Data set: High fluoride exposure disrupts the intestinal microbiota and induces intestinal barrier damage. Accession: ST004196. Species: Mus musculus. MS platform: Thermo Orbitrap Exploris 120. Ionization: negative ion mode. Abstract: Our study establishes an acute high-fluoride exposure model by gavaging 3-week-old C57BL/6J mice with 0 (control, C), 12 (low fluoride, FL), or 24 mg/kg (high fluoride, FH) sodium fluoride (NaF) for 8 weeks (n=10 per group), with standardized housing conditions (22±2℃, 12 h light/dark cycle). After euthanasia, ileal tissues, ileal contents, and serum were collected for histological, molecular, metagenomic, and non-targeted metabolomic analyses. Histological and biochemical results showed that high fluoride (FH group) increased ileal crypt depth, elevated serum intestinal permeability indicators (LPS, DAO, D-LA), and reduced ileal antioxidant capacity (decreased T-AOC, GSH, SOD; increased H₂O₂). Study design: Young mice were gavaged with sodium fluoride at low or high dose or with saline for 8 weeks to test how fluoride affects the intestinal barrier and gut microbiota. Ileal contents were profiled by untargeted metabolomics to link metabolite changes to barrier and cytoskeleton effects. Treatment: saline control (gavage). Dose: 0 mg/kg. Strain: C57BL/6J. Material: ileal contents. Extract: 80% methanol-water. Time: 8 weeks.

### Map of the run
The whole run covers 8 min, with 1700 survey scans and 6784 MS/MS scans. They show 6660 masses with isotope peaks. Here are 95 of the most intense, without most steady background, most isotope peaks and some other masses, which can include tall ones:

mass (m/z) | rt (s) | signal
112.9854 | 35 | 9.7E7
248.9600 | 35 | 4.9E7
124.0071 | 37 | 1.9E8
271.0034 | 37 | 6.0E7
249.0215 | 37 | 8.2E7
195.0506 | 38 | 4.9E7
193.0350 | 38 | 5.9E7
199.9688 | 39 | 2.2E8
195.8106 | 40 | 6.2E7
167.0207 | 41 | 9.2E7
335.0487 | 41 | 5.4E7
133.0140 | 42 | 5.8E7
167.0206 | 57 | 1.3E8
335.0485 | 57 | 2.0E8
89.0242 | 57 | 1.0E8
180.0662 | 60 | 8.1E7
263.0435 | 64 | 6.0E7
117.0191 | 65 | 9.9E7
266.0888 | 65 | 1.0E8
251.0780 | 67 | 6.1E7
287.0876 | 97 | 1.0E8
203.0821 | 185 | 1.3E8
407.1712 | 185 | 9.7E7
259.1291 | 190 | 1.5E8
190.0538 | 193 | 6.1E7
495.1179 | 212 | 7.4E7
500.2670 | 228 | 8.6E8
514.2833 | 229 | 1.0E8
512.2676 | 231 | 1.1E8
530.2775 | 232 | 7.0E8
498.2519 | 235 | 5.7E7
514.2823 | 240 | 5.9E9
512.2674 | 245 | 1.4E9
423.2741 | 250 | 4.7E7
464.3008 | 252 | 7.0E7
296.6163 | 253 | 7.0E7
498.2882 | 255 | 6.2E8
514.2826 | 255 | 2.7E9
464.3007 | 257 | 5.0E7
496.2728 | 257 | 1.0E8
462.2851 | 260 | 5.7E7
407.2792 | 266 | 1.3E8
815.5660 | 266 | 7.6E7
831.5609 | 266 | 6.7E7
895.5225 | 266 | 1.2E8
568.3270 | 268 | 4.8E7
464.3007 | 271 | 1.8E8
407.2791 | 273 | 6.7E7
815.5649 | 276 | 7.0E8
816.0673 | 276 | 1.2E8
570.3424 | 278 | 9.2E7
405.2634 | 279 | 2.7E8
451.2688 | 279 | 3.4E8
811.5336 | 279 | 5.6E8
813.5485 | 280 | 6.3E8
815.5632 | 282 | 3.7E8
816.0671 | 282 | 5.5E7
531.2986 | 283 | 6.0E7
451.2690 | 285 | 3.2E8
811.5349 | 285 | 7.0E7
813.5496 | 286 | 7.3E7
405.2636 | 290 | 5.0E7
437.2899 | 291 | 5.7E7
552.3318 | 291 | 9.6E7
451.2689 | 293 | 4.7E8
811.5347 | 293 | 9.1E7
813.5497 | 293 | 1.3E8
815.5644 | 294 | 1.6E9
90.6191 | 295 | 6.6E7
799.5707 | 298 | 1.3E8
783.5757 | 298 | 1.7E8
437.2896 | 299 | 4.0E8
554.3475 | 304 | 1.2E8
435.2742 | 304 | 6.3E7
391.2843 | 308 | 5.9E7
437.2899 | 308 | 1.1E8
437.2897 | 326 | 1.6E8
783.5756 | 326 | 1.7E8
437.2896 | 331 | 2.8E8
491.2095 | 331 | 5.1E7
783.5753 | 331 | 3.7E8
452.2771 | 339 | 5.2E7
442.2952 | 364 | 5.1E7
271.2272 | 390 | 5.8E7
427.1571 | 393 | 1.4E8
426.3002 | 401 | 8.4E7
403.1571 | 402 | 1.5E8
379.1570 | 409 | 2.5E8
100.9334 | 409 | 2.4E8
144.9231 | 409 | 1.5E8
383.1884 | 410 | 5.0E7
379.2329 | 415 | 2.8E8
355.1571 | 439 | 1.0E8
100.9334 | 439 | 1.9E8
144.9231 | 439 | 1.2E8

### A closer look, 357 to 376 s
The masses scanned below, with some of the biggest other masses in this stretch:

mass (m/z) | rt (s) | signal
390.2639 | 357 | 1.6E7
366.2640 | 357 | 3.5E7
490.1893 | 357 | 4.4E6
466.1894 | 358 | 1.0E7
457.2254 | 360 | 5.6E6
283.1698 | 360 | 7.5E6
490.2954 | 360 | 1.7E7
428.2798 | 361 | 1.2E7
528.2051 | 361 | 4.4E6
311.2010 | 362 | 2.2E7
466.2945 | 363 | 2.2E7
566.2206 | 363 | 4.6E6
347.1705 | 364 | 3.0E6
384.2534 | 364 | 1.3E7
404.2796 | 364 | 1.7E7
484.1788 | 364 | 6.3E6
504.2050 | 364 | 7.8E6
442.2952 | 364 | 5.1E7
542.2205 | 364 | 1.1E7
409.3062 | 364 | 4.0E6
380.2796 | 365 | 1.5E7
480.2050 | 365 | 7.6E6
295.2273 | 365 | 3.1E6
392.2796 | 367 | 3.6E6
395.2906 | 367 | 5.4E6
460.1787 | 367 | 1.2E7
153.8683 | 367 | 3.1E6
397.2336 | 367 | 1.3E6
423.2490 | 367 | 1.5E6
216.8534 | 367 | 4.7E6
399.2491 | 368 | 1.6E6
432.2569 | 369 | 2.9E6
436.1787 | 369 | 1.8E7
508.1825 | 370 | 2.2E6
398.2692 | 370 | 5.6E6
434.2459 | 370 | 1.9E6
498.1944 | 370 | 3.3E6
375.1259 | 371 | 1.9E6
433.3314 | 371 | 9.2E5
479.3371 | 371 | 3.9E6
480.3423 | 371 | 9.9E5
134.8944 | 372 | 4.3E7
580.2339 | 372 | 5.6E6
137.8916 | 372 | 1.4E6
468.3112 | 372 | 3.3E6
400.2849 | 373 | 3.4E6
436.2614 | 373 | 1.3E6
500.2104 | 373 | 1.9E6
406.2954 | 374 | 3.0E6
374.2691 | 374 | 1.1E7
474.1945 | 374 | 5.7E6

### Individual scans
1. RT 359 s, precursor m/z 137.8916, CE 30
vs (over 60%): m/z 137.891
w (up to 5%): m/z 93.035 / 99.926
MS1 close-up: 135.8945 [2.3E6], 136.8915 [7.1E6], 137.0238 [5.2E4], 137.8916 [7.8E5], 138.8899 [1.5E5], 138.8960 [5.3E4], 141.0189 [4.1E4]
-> Reads as inorganic or metal-containing ion. This scan alone may not settle the call.

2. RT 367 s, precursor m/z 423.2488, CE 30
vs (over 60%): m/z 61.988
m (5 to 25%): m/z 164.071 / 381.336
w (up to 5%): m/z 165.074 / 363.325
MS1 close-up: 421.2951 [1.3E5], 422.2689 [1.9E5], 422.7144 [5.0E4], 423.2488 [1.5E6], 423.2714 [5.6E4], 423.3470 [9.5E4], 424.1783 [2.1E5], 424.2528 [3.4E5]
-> Tentative formulas, best first: C22H35N2O6- 0.58.

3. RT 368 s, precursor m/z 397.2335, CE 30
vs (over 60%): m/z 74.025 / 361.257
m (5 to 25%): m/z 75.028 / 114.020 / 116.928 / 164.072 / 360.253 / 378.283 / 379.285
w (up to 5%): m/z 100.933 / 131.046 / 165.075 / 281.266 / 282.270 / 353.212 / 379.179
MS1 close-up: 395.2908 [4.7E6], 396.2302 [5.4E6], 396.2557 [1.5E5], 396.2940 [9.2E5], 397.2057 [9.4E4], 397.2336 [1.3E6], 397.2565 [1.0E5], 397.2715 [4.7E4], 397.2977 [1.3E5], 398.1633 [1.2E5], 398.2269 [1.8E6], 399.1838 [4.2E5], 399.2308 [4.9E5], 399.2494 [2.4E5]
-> Mass differences fit HCl to 361.257.

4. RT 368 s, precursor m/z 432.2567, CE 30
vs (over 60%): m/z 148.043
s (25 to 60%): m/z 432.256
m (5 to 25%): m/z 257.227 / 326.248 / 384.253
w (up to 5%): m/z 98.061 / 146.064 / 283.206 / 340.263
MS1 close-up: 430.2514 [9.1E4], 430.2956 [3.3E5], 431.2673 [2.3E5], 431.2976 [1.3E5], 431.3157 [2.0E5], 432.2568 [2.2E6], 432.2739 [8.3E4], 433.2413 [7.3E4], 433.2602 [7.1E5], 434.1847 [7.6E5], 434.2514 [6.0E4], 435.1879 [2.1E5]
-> C25H38NO3S-; most likely C25H39NO3S as [M-H]-. No structure assigned.
Fragment ions:
- m/z 148.043 C5H10NO2S-
- m/z 257.227 C19H29-
- m/z 326.248 C22H32NO-
- m/z 384.253 C24H34NO3- (loss of CH4S)
- m/z 432.256 C25H38NO3S- precursor

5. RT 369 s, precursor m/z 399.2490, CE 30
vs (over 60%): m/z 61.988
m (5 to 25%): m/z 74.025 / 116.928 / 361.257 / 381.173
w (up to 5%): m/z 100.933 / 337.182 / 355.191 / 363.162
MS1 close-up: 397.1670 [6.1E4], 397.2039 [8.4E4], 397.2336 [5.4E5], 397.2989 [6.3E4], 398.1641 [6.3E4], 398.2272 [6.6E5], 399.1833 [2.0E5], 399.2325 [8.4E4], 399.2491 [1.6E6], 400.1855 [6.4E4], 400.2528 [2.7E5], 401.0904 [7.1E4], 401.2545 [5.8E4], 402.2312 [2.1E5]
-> Ion formula probably C22H37ClNO3-. The selected precursor is its M+1 isotope peak.

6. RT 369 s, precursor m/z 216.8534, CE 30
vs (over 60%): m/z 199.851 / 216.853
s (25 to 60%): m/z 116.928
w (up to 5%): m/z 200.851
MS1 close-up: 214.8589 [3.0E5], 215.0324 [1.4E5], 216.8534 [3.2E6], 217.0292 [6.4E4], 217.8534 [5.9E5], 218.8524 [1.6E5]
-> Reads as inorganic or metal-containing ion.

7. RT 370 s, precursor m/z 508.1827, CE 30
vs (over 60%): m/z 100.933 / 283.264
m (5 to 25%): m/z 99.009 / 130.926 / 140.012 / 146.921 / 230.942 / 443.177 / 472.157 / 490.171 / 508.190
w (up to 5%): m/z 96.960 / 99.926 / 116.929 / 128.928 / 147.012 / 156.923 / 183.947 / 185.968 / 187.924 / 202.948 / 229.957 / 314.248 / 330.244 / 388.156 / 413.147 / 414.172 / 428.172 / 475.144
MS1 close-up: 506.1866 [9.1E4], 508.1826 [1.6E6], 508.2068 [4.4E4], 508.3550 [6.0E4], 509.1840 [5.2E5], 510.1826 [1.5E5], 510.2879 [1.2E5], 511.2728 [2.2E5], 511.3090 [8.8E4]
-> Mass differences fit H2O to 490.171.

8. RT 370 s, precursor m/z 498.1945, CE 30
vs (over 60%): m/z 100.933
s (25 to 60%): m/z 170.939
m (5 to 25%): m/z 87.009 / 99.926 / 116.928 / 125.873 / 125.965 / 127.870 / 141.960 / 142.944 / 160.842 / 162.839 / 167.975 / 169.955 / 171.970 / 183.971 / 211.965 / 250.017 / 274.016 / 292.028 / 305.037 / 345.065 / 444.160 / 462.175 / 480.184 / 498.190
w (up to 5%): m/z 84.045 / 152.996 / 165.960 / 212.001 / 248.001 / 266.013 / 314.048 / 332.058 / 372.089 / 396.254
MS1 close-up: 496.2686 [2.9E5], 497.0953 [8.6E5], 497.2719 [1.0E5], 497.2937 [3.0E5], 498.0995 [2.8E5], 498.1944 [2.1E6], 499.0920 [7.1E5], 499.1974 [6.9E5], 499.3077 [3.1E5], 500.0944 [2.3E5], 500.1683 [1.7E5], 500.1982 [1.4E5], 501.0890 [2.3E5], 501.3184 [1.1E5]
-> Mass differences fit H2O to 480.184.

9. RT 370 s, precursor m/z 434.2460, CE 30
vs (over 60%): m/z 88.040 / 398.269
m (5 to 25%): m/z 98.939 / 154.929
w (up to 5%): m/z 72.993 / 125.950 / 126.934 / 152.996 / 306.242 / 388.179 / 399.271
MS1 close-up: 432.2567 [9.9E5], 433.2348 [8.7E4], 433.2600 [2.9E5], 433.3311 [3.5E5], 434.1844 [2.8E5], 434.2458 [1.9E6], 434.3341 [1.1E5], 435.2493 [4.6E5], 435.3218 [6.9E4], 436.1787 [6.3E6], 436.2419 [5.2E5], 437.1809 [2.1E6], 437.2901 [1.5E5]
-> C25H37ClNO3-; most likely C25H37NO3 as [M+Cl]-. No structure assigned. Another ion of the same compound would help confirm this.
Fragment ions:
- m/z 88.040 C3H6NO2-
- m/z 398.269 C25H36NO3- (loss of HCl)

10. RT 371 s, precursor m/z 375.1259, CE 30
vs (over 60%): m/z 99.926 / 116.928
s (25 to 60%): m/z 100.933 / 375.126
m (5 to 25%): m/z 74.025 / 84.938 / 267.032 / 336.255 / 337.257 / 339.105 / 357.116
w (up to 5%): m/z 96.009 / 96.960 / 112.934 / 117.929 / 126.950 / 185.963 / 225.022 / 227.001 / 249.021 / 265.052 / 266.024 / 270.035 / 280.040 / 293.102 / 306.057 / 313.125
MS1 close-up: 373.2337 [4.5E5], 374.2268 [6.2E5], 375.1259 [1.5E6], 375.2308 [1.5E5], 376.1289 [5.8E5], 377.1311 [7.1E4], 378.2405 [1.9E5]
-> Mass differences fit H2O to 357.116, 2 H2O to 339.105.

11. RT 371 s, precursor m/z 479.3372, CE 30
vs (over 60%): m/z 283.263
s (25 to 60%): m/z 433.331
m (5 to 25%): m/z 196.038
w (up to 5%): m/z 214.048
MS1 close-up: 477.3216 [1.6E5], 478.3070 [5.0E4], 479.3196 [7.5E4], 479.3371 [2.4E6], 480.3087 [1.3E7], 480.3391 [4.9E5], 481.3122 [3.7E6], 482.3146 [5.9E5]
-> Ion formula C28H47O6-; adduct and structure open.
Fragment ions:
- m/z 196.038 C9H8O5-•
- m/z 283.263 C18H35O2-
- m/z 433.331 C27H45O4- (loss of CH2O2)

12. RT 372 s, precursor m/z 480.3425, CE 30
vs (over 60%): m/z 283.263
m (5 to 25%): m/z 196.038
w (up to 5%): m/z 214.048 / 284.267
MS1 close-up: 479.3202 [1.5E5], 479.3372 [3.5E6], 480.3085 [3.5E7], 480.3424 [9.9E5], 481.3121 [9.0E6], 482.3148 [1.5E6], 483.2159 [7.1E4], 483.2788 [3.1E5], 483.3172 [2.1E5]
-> Tentative formulas, best first: C26H46N3O5- 0.20. The spectrum may be mixed.

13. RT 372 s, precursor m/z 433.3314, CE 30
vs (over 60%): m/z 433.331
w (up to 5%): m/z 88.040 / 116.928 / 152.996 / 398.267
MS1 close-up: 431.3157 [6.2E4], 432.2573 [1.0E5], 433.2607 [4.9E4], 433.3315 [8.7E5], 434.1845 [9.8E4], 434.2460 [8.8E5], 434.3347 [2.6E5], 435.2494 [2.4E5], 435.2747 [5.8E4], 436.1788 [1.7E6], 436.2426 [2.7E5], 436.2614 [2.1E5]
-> Appears at about the same time as scan 11, whose fragments include this mass, so it may be a piece broken off in the ion source. Going by this scan only: Ion formula C27H45O4-; adduct and structure open. This scan alone may not settle the call.

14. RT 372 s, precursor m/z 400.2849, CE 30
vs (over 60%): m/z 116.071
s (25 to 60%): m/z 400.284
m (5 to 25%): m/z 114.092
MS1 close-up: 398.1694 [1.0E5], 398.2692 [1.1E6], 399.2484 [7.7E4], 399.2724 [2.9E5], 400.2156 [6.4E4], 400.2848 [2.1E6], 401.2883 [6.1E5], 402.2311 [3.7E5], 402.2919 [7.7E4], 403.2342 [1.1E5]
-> A weak lead: FA 20:5 amide of valine, C25H39NO3, [M-H]-.
Fragment ions:
- m/z 114.092 C6H12NO-
- m/z 116.071 C5H10NO2-
- m/z 400.284 C25H38NO3- precursor

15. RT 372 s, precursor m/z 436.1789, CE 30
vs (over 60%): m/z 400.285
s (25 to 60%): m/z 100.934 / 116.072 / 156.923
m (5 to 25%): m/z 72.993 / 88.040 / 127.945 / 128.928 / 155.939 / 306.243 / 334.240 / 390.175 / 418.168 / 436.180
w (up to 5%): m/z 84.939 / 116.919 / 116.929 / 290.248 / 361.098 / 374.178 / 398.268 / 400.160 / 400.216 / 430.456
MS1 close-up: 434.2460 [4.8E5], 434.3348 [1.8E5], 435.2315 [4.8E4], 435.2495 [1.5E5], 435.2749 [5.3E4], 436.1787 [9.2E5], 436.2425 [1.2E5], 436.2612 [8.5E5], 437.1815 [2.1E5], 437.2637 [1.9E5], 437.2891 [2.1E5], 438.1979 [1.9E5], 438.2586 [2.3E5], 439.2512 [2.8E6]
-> No annotation. The spectrum may be mixed.

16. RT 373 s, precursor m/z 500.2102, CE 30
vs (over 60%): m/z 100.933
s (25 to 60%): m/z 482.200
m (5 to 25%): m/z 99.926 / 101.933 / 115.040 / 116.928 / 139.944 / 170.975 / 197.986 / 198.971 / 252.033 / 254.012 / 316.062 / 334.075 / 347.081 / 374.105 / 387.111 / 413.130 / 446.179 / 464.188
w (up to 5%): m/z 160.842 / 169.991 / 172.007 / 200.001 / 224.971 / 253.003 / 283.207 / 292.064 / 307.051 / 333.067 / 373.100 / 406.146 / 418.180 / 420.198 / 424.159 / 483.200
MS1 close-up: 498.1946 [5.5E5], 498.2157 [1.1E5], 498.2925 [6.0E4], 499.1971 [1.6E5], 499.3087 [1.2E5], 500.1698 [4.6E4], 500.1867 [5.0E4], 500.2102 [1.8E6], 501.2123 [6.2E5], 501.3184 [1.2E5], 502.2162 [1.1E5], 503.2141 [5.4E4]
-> Mass differences fit H2O to 482.200, 2 H2O to 464.188.

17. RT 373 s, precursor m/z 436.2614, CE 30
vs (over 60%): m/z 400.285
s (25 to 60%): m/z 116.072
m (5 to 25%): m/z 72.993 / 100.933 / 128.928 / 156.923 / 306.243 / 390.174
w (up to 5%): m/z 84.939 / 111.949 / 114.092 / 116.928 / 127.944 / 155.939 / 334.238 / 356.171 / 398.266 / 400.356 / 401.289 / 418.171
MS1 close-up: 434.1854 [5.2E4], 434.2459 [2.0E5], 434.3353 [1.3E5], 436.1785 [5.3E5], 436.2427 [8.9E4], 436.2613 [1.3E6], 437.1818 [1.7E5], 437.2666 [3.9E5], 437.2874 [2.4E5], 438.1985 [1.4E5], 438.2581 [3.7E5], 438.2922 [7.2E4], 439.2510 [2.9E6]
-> Appears at about the same time as scan 14, and the two masses fit one molecule, C25H39NO3, as [M-H]- there and [M+Cl]- here. The ion is then C25H39ClNO3-.
Fragment ions:
- m/z 72.993 C2HO3-
- m/z 116.072 C5H10NO2-
- m/z 306.243 C19H32NO2-
- m/z 400.285 C25H38NO3- (loss of HCl)

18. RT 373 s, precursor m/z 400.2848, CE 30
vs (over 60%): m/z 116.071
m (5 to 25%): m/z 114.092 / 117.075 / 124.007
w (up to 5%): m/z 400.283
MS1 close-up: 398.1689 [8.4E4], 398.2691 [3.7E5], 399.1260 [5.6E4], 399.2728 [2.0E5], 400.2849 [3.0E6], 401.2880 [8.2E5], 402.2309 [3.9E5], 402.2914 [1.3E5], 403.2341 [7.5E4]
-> A weak lead: FA 20:5 amide of valine, C25H39NO3, [M-H]-.
Fragment ions:
- m/z 114.092 C6H12NO-
- m/z 116.071 C5H10NO2-
- m/z 400.283 C25H38NO3- precursor

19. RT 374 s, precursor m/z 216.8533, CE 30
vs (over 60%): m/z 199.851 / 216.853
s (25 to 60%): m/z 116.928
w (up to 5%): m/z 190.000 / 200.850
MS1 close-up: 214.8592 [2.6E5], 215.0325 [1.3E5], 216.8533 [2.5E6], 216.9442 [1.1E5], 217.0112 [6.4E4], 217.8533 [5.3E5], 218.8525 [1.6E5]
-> Reads as inorganic or metal-containing ion.

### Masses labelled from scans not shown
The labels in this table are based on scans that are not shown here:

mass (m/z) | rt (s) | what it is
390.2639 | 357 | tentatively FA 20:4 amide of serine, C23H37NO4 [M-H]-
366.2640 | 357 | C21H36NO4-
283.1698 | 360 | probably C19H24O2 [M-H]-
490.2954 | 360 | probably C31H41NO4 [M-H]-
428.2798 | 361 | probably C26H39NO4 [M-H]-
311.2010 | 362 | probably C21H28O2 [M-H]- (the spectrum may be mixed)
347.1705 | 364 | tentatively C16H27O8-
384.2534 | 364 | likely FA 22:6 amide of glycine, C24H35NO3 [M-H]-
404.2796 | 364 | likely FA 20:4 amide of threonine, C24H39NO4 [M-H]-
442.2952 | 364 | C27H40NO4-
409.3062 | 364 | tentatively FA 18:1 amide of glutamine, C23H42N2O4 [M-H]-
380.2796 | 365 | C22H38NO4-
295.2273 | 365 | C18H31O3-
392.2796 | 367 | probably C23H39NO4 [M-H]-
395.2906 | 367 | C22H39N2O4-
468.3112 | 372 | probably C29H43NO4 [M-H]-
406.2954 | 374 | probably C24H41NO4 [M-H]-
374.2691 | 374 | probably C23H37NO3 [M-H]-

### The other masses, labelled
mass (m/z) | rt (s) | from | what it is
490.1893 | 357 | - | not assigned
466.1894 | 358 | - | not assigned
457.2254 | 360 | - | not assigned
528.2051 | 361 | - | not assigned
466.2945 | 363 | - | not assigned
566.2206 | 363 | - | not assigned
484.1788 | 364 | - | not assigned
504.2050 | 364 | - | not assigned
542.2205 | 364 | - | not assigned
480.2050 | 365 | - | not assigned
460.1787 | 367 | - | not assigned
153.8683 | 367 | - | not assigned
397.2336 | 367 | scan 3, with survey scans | probably an isotope peak of 396.2301
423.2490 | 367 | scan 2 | not assigned
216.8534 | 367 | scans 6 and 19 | probably an inorganic or metal-containing ion
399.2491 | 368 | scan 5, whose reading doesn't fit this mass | not assigned
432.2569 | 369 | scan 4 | probably C25H39NO3S [M-H]-
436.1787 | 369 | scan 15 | not assigned
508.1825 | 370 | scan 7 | not assigned
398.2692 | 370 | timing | probably [M-H]- of the molecule that gives 434.2459 (C25H37NO3)
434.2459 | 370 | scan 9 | probably C25H37NO3 [M+Cl]-
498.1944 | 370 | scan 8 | not assigned
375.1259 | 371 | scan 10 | not assigned
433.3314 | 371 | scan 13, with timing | C27H45O4-, probably an in-source fragment of the molecule that gives 479.3371 (C28H47O6-)
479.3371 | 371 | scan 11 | C28H47O6-
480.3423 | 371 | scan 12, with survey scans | probably an isotope peak of 479.3371
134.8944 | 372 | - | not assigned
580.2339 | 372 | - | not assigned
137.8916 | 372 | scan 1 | probably an inorganic or metal-containing ion
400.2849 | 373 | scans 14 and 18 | tentatively FA 20:5 amide of valine, C25H39NO3 [M-H]-
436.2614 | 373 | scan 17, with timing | probably [M+Cl]- of the molecule that gives 400.2849 (tentatively FA 20:5 amide of valine)
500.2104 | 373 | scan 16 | not assigned
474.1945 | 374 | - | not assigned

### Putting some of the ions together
- At 370 s, 2 masses probably come from one molecule, C25H37NO3: 434.2459 [M+Cl]- and 398.2692 [M-H]-.
- At 373 s, 2 masses probably come from one molecule, tentatively FA 20:5 amide of valine (C25H39NO3): 400.2849 [M-H]- and 436.2614 [M+Cl]-.